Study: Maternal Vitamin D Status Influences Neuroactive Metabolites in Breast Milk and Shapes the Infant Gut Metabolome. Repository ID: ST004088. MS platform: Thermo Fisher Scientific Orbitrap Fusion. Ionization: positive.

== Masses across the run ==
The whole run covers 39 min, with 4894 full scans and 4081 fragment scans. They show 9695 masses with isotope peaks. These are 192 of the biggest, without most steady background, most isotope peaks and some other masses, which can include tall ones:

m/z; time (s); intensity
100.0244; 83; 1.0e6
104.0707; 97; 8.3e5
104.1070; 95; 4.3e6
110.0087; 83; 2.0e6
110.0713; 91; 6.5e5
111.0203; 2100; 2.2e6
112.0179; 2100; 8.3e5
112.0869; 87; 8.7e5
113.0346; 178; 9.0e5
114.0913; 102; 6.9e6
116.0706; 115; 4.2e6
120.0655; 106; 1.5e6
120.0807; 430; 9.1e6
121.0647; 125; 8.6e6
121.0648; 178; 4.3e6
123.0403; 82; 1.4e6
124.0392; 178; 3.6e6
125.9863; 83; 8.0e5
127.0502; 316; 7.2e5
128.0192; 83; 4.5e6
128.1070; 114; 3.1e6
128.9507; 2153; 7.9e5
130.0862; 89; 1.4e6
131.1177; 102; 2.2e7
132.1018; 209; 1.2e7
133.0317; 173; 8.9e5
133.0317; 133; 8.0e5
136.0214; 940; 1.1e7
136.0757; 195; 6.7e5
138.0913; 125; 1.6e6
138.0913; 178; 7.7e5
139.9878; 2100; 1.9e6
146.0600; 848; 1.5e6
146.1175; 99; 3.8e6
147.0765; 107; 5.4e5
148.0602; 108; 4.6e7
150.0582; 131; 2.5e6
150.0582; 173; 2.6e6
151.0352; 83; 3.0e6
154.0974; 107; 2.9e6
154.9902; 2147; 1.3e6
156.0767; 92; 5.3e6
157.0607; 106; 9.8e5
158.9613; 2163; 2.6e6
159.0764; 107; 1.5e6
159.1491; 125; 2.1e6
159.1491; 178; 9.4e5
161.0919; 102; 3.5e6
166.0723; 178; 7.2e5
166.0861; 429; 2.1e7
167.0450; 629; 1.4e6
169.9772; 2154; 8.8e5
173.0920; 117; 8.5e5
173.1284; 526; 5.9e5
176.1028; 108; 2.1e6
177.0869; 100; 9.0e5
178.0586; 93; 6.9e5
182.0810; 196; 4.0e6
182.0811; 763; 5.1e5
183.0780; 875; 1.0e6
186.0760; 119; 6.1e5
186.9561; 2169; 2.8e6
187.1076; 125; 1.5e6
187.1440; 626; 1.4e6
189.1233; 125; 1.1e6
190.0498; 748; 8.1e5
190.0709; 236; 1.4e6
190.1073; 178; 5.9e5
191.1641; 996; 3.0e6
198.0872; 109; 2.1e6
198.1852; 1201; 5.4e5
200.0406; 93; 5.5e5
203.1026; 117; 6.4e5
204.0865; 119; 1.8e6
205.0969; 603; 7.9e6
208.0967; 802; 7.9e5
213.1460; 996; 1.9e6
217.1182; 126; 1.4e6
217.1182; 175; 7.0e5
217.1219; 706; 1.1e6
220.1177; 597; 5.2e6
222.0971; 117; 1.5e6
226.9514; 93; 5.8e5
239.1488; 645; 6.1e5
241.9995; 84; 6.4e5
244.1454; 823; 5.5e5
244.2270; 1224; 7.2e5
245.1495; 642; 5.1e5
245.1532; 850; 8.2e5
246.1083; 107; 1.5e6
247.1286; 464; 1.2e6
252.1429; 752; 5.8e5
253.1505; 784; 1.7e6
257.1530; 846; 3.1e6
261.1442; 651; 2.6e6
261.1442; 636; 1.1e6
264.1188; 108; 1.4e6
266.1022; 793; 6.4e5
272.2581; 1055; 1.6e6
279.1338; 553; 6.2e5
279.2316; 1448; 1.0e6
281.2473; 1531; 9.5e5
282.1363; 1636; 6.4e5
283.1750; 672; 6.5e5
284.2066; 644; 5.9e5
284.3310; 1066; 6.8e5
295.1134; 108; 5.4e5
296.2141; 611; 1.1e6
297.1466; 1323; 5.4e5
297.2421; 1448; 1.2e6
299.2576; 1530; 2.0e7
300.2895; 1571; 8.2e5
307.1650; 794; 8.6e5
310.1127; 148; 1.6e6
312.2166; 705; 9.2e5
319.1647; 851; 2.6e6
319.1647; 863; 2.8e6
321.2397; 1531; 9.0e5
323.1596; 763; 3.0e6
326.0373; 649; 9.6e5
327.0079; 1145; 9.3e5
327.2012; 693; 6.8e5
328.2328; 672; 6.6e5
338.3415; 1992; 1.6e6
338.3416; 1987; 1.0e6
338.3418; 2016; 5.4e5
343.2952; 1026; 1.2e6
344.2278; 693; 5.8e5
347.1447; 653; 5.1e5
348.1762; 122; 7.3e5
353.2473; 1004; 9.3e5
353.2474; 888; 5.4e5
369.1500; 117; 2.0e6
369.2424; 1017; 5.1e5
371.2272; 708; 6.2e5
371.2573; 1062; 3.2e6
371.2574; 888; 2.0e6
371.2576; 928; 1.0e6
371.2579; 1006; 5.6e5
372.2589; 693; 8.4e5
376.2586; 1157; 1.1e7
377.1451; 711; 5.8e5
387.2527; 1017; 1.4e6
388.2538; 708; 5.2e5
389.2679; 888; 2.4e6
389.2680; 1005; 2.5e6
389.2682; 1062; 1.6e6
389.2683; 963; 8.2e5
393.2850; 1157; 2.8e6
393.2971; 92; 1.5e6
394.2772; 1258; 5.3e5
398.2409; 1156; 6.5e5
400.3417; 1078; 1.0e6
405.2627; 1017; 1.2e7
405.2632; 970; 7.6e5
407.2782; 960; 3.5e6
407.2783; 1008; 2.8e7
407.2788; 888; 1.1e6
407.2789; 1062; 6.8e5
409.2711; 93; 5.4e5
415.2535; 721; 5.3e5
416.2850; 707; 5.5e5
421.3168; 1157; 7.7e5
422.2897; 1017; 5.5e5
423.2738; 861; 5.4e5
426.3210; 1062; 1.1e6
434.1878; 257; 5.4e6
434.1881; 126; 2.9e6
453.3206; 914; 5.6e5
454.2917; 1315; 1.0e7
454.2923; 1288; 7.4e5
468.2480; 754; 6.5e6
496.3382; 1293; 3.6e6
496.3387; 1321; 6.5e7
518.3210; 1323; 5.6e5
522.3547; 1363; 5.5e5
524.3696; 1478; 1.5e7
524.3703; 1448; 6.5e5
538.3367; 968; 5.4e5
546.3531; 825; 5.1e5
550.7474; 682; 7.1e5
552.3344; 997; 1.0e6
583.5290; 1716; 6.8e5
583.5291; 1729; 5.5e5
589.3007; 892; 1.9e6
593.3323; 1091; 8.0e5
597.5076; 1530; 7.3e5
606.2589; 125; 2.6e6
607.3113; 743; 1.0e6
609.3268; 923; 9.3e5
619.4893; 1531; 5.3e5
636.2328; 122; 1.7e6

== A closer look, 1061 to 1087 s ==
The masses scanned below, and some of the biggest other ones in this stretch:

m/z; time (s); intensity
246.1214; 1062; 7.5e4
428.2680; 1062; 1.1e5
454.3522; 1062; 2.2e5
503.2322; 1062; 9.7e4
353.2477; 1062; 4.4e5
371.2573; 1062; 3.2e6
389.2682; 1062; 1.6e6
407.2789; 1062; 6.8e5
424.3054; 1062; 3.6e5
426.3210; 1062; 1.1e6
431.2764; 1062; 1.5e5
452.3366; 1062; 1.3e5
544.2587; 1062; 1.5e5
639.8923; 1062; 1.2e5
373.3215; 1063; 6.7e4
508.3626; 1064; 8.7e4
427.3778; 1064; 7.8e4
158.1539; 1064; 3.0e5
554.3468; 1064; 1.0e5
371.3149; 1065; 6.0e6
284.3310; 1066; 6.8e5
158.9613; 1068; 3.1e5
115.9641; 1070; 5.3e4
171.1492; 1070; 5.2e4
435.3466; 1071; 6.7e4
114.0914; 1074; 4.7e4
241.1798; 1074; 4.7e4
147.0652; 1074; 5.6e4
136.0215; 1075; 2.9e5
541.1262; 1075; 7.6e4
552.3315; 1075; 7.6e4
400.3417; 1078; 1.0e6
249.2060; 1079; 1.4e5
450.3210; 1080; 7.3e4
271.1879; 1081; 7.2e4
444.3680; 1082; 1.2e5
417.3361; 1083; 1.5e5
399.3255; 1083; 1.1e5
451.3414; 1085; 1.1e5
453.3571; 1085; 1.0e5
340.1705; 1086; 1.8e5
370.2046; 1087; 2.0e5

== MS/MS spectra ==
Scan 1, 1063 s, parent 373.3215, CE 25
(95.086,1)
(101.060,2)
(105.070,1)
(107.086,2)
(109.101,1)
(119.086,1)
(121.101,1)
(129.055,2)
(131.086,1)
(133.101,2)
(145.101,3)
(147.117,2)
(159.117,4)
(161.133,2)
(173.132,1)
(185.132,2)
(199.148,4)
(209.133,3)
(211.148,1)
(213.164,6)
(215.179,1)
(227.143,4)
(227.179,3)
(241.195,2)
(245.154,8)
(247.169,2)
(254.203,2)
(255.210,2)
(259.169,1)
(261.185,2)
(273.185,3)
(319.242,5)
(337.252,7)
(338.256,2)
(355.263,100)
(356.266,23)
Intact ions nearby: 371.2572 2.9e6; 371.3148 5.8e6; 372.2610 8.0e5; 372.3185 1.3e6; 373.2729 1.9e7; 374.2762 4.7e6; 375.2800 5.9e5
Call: Best ion formula, uncertain: C22H43O4+. What was isolated is the M+2 isotope of that ion. The spectrum may be mixed.

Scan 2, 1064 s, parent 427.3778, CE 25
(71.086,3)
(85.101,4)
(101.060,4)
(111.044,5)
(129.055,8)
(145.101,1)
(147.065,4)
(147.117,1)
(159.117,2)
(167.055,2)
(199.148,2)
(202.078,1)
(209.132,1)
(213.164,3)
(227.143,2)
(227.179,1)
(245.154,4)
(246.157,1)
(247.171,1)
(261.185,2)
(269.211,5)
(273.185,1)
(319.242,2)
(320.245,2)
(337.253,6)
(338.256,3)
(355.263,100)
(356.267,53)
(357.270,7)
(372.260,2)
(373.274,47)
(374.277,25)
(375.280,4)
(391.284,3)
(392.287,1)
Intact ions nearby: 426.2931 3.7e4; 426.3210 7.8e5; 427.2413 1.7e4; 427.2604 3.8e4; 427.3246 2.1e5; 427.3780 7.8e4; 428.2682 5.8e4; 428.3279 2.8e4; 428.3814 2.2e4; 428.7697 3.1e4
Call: Composition C26H51O4+; not identified further. A better scan would help confirm this. Some main peaks are unassigned, so the spectrum may be mixed. The spectrum may be mixed.

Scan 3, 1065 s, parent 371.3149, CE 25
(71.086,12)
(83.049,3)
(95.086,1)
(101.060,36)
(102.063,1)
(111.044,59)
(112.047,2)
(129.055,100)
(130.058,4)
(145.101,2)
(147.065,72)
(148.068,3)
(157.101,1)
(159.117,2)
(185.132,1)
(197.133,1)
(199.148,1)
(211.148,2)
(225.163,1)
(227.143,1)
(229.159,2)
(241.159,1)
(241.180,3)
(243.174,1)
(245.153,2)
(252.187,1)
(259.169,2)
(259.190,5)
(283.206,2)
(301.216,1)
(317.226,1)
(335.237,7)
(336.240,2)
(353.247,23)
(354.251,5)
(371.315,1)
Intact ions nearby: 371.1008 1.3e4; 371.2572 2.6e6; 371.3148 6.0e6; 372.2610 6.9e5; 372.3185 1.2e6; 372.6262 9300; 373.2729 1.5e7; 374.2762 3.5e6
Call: C22H42O4, [M+H]+: Di(2-ethylhexyl) adipate or an isomer (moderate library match). CCCCC(CC)COC(=O)CCCCC(=O)OCC(CC)CCCC. Class: Lipids and lipid-like molecules > Fatty Acyls.
Assigned peaks:
m/z 71.086 C5H11+
m/z 83.049 C5H7O+
m/z 101.060 C5H9O2+
m/z 111.044 C6H7O2+
m/z 129.055 C6H9O3+
m/z 147.065 C6H11O4+
m/z 241.180 C14H25O3+ (C8H18O lost)
m/z 259.190 C14H27O4+ (C8H16 lost)
m/z 371.315 C22H43O4+ (precursor)

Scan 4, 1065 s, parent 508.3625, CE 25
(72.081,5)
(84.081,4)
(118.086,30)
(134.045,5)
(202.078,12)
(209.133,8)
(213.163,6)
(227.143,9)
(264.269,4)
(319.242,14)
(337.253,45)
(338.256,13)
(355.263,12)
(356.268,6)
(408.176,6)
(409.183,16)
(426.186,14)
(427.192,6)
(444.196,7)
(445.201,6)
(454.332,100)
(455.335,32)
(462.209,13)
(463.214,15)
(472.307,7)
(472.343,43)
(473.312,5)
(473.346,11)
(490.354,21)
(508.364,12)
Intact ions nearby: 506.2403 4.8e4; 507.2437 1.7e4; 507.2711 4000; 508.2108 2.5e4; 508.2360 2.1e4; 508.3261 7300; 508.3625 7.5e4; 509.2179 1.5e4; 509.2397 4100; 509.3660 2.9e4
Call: Ion C29H50NO6+, likely [M+H]+ of C29H49NO6; structure open. Estimated probability 0.80. Likely class: Steroids and steroid derivatives.
Possible structures for C29H49NO6 [M+H]+ (probability):
Val-CA, CC(C)C(NC(=O)CCC(C)C1CCC2C3C(O)CC4CC(O)CCC4(C)C3CC(O)C12C)C(=O)O 7%
CC(CCC(=O)NCCCCC(=O)O)C1CCC2C3C(O)C(O)C4CC(O)CCC4(C)C3CCC12C (in silico) 4%
CC(C)OC(=O)CNC(=O)CCC(C)C1CCC2C3C(O)CC4CC(O)CCC4(C)C3CC(O)C12C 4%
CCOC(=O)CN(C)C(=O)CCC(C)C1CCC2C3C(O)C(O)C4CC(O)CCC4(C)C3CCC12C 3%
none of these 82%
Assigned peaks:
m/z 72.081 C4H10N+
m/z 84.081 C5H10N+
m/z 118.086 C5H12NO2+
m/z 134.045 C4H8NO4+
m/z 209.133 C16H17+
m/z 213.163 C16H21+
m/z 227.143 C16H19O+
m/z 454.332 C29H44NO3+ (3 H2O lost)
m/z 472.343 C29H46NO4+ (2 H2O lost)
m/z 490.354 C29H48NO5+ (H2O lost)
m/z 508.364 C29H50NO6+ (precursor)

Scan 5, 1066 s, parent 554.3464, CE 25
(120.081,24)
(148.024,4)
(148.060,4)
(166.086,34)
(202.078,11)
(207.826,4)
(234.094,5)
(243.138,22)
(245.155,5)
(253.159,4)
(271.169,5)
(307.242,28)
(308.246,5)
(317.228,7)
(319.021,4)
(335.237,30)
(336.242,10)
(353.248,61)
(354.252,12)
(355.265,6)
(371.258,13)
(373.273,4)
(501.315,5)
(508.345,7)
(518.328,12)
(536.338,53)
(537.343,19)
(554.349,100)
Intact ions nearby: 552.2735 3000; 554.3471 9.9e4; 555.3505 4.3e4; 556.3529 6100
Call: Ion C33H48NO6+, likely [M+H]+ of C33H47NO6; structure open. Estimated probability 0.95. Likely class: Steroids and steroid derivatives.
Possible structures for C33H47NO6 [M+H]+ (probability):
CC(CCC(=O)NC(Cc1ccccc1)C(=O)O)C1CCC2C3C(O)CC4CC(O)CCC4(C)C3CC(=O)C12C (in silico) 19%
none of these 81%
Assigned peaks:
m/z 120.081 C8H10N+
m/z 148.024 C4H6NO5+
m/z 148.060 C5H10NO4+
m/z 166.086 C9H12NO2+
m/z 243.138 C16H19O2+
m/z 253.159 C18H21O+
m/z 271.169 C18H23O2+
m/z 307.242 C23H31+
m/z 335.237 C24H31O+
m/z 353.248 C24H33O2+
m/z 371.258 C24H35O3+ (C9H13NO3 lost)
m/z 373.273 C24H37O3+ (C9H11NO3 lost)
m/z 518.328 C33H44NO4+ (2 H2O lost)
m/z 536.338 C33H46NO5+ (H2O lost)
m/z 554.349 C33H48NO6+ (precursor)

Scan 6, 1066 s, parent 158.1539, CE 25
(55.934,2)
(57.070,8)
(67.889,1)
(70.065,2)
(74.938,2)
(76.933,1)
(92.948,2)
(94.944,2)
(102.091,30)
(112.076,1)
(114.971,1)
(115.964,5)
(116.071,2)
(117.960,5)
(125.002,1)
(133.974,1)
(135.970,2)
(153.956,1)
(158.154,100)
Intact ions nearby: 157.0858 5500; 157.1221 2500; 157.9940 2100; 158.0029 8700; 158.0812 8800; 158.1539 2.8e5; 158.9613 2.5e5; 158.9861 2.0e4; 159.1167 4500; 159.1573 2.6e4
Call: Ion C9H20NO+, likely [M+H]+ of C9H19NO; structure open. Estimated probability 0.89.
Assigned peaks:
m/z 57.070 C4H9+ (C5H11NO lost)
m/z 70.065 C4H8N+ (C5H12O lost)
m/z 102.091 C5H12NO+ (C4H8 lost)
m/z 158.154 C9H20NO+ (precursor)

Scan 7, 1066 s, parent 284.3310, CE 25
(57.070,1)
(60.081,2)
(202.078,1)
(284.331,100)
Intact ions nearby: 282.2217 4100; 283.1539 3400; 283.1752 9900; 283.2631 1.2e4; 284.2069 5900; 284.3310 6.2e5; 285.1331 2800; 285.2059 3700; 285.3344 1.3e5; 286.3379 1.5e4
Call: [M]+ of C19H42N; probably cetrimonium, CCCCCCCCCCCCCCCC[N+](C)(C)C or a near isomer. Estimated probability 0.80. Likely class: Organonitrogen compounds.
Possible structures for C19H42N [M]+ (probability):
cetrimonium, CCCCCCCCCCCCCCCC[N+](C)(C)C 44%
none of these 56%
Assigned peaks:
m/z 57.070 C4H9+
m/z 60.081 C3H10N+
m/z 284.331 C19H42N+ (precursor)

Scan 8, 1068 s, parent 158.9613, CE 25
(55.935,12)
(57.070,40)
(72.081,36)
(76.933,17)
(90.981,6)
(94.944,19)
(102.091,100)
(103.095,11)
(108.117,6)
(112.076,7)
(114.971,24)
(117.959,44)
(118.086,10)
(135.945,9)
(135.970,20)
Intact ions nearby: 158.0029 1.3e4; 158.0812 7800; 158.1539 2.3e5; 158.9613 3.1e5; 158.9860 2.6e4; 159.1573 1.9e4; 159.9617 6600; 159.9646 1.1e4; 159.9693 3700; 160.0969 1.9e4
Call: Likely salt cluster ion. A better scan would help confirm this. Estimated probability 0.78.

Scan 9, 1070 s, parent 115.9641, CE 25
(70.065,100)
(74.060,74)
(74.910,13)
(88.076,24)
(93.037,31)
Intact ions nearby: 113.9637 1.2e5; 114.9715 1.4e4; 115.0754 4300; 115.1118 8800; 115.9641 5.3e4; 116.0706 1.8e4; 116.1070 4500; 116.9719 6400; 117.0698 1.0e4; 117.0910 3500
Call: Formula: undetermined. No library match.

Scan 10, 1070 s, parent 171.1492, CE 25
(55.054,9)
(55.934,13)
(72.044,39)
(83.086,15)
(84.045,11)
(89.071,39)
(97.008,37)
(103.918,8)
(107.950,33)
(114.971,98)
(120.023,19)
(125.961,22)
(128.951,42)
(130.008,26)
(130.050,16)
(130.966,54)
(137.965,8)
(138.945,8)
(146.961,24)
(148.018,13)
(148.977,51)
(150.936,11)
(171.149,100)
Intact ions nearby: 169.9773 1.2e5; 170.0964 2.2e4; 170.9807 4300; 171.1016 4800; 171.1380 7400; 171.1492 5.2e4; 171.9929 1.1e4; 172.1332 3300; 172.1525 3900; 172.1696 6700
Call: Best ion formula, uncertain: C9H19N2O+. Some main peaks are unassigned, so the spectrum may be mixed.

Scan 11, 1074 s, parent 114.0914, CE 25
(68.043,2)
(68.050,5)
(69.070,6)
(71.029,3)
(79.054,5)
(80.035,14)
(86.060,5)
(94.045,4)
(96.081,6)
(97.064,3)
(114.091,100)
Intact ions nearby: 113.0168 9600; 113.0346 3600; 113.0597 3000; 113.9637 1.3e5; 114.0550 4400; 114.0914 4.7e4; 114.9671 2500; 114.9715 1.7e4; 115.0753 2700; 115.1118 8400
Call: Ion C6H12NO+, likely [M+H]+ of C6H11NO; structure open. Estimated probability 0.70. The spectrum may be mixed.
Possible structures for C6H11NO [M+H]+ (probability):
Caprolactam, OC1=NCCCCC1 33%
Cyclohexanone oxime, ON=C1CCCCC1 4%
none of these 63%
Assigned peaks:
m/z 68.050 C4H6N+ (C2H6O lost)
m/z 69.070 C5H9+ (CH3NO lost)
m/z 79.054 C6H7+ (H2O + NH3 lost)
m/z 86.060 C4H8NO+ (C2H4 lost)
m/z 96.081 C6H10N+ (H2O lost)
m/z 97.064 C6H9O+ (NH3 lost)
m/z 114.091 C6H12NO+ (precursor)

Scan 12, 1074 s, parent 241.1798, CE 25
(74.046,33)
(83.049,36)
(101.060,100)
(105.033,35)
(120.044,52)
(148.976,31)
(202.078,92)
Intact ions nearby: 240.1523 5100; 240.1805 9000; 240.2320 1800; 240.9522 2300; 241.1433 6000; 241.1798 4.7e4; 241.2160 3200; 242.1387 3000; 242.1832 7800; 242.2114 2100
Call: Composition C14H25O3+; not identified further. This ion alone may not settle the call. Some main peaks are unassigned, so the spectrum may be mixed.

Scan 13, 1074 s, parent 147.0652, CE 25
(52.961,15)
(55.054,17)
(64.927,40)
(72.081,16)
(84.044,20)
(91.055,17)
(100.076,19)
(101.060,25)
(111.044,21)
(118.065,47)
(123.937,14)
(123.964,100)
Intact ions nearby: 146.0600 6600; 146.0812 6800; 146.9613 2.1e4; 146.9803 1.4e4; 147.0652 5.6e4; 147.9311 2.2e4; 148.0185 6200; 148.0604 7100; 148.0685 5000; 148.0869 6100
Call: Composition C6H11O4+; not identified further. Some main peaks are unassigned, so the spectrum may be mixed.

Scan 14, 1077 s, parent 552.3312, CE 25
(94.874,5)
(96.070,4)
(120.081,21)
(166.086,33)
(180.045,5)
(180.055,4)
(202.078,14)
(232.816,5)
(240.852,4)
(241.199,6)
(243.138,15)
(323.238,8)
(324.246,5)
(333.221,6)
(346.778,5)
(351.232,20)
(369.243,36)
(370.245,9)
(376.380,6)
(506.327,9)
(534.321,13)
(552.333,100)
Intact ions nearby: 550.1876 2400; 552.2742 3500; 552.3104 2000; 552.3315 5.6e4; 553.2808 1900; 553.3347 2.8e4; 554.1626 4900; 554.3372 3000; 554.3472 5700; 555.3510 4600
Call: Best ion formula, uncertain: C33H46NO6+. Estimated probability 0.81. Likely class: Steroids and steroid derivatives.
Assigned peaks:
m/z 120.081 C8H10N+
m/z 166.086 C9H12NO2+
m/z 243.138 C16H19O2+
m/z 323.238 C23H31O+
m/z 333.221 C24H29O+
m/z 351.232 C24H31O2+
m/z 369.243 C24H33O3+ (C9H13NO3 lost)
m/z 506.327 C32H44NO4+ (CH2O2 lost)
m/z 534.321 C33H44NO5+ (H2O lost)
m/z 552.333 C33H46NO6+ (precursor)

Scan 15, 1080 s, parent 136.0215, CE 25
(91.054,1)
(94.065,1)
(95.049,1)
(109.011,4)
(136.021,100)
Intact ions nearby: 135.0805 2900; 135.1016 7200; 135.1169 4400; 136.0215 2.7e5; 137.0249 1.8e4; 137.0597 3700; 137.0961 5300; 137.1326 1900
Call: Composition C7H6NS+; not identified further. Estimated probability 0.97. Likely class: Benzothiazoles.
Assigned peaks:
m/z 109.011 C6H5S+ (HCN lost)
m/z 136.021 C7H6NS+ (precursor)

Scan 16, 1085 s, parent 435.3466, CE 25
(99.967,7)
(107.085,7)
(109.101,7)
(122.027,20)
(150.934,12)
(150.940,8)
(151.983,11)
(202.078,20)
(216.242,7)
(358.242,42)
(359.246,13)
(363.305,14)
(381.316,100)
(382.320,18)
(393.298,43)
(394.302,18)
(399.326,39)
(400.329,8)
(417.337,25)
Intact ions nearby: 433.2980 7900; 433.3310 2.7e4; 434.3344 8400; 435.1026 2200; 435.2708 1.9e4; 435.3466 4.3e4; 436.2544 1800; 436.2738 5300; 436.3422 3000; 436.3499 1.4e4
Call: Composition C27H47O4+; not identified further. Estimated probability 0.99. Likely class: Steroids and steroid derivatives.
Assigned peaks:
m/z 107.085 C8H11+
m/z 109.101 C8H13+
m/z 363.305 C27H39+
m/z 381.316 C27H41O+ (3 H2O lost)
m/z 393.298 C24H41O4+ (C3H6 lost)
m/z 399.326 C27H43O2+ (2 H2O lost)
m/z 417.337 C27H45O3+ (H2O lost)

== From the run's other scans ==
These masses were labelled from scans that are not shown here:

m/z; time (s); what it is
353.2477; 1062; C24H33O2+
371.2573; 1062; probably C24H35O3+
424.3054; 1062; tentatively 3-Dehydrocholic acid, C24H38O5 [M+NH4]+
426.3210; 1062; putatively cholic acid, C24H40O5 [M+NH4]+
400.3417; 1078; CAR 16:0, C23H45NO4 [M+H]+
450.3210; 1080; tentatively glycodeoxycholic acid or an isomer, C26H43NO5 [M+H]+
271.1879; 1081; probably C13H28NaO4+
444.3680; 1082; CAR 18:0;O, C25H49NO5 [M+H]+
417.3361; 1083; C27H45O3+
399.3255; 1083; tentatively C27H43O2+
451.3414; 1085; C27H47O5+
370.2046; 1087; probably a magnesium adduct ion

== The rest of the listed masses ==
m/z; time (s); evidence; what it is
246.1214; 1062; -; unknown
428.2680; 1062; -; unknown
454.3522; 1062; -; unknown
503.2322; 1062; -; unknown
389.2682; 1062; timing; probably [M+H-H2O]+ of the molecule that gives 424.3054 (tentatively 3-Dehydrocholic acid)
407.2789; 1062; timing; probably [M+H]+ of the molecule that gives 424.3054 (tentatively 3-Dehydrocholic acid)
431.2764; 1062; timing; probably [M+Na]+ of the molecule that gives 426.3210 (putatively cholic acid)
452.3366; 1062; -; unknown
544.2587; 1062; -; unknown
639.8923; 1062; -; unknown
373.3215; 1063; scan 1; perhaps an isotope peak of C22H43O4+
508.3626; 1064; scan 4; probably C29H49NO6 [M+H]+
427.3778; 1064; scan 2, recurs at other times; probably C26H51O4+ (the spectrum may be mixed) (perhaps background, or a peak's tail)
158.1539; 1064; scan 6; probably C9H19NO [M+H]+
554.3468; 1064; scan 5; probably C33H47NO6 [M+H]+
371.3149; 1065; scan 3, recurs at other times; tentatively Di(2-ethylhexyl) adipate or an isomer, C22H42O4 [M+H]+, usually a lab contaminant (perhaps background, or a peak's tail)
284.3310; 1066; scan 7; likely cetrimonium or an isomer, C19H42N [M]+, usually a lab contaminant
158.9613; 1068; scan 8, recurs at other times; probably a salt cluster ion (perhaps background, or a peak's tail)
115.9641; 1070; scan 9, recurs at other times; unknown (perhaps background, or a peak's tail)
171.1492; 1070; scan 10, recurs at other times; tentatively C9H19N2O+ (the spectrum may be mixed) (perhaps background, or a peak's tail)
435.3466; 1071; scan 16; C27H47O4+
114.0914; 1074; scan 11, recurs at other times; probably C6H11NO [M+H]+ (the spectrum may be mixed) (perhaps background, or a peak's tail)
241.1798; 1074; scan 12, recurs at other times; probably C14H25O3+ (the spectrum may be mixed) (perhaps background, or a peak's tail)
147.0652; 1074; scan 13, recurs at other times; probably C6H11O4+ (the spectrum may be mixed) (perhaps background, or a peak's tail)
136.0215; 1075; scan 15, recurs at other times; C7H6NS+ (perhaps background, or a peak's tail)
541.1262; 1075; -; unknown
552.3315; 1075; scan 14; tentatively C33H46NO6+
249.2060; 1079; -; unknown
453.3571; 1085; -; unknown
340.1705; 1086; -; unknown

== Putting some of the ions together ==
- At 1062 s, 2 masses probably come from one molecule, putatively cholic acid (C24H40O5): 426.3210 [M+NH4]+ and 431.2764 [M+Na]+.
- At 1062 s, 3 masses probably come from one molecule, tentatively 3-Dehydrocholic acid (C24H38O5): 424.3054 [M+NH4]+, 407.2789 [M+H]+ and 389.2682 [M+H-H2O]+.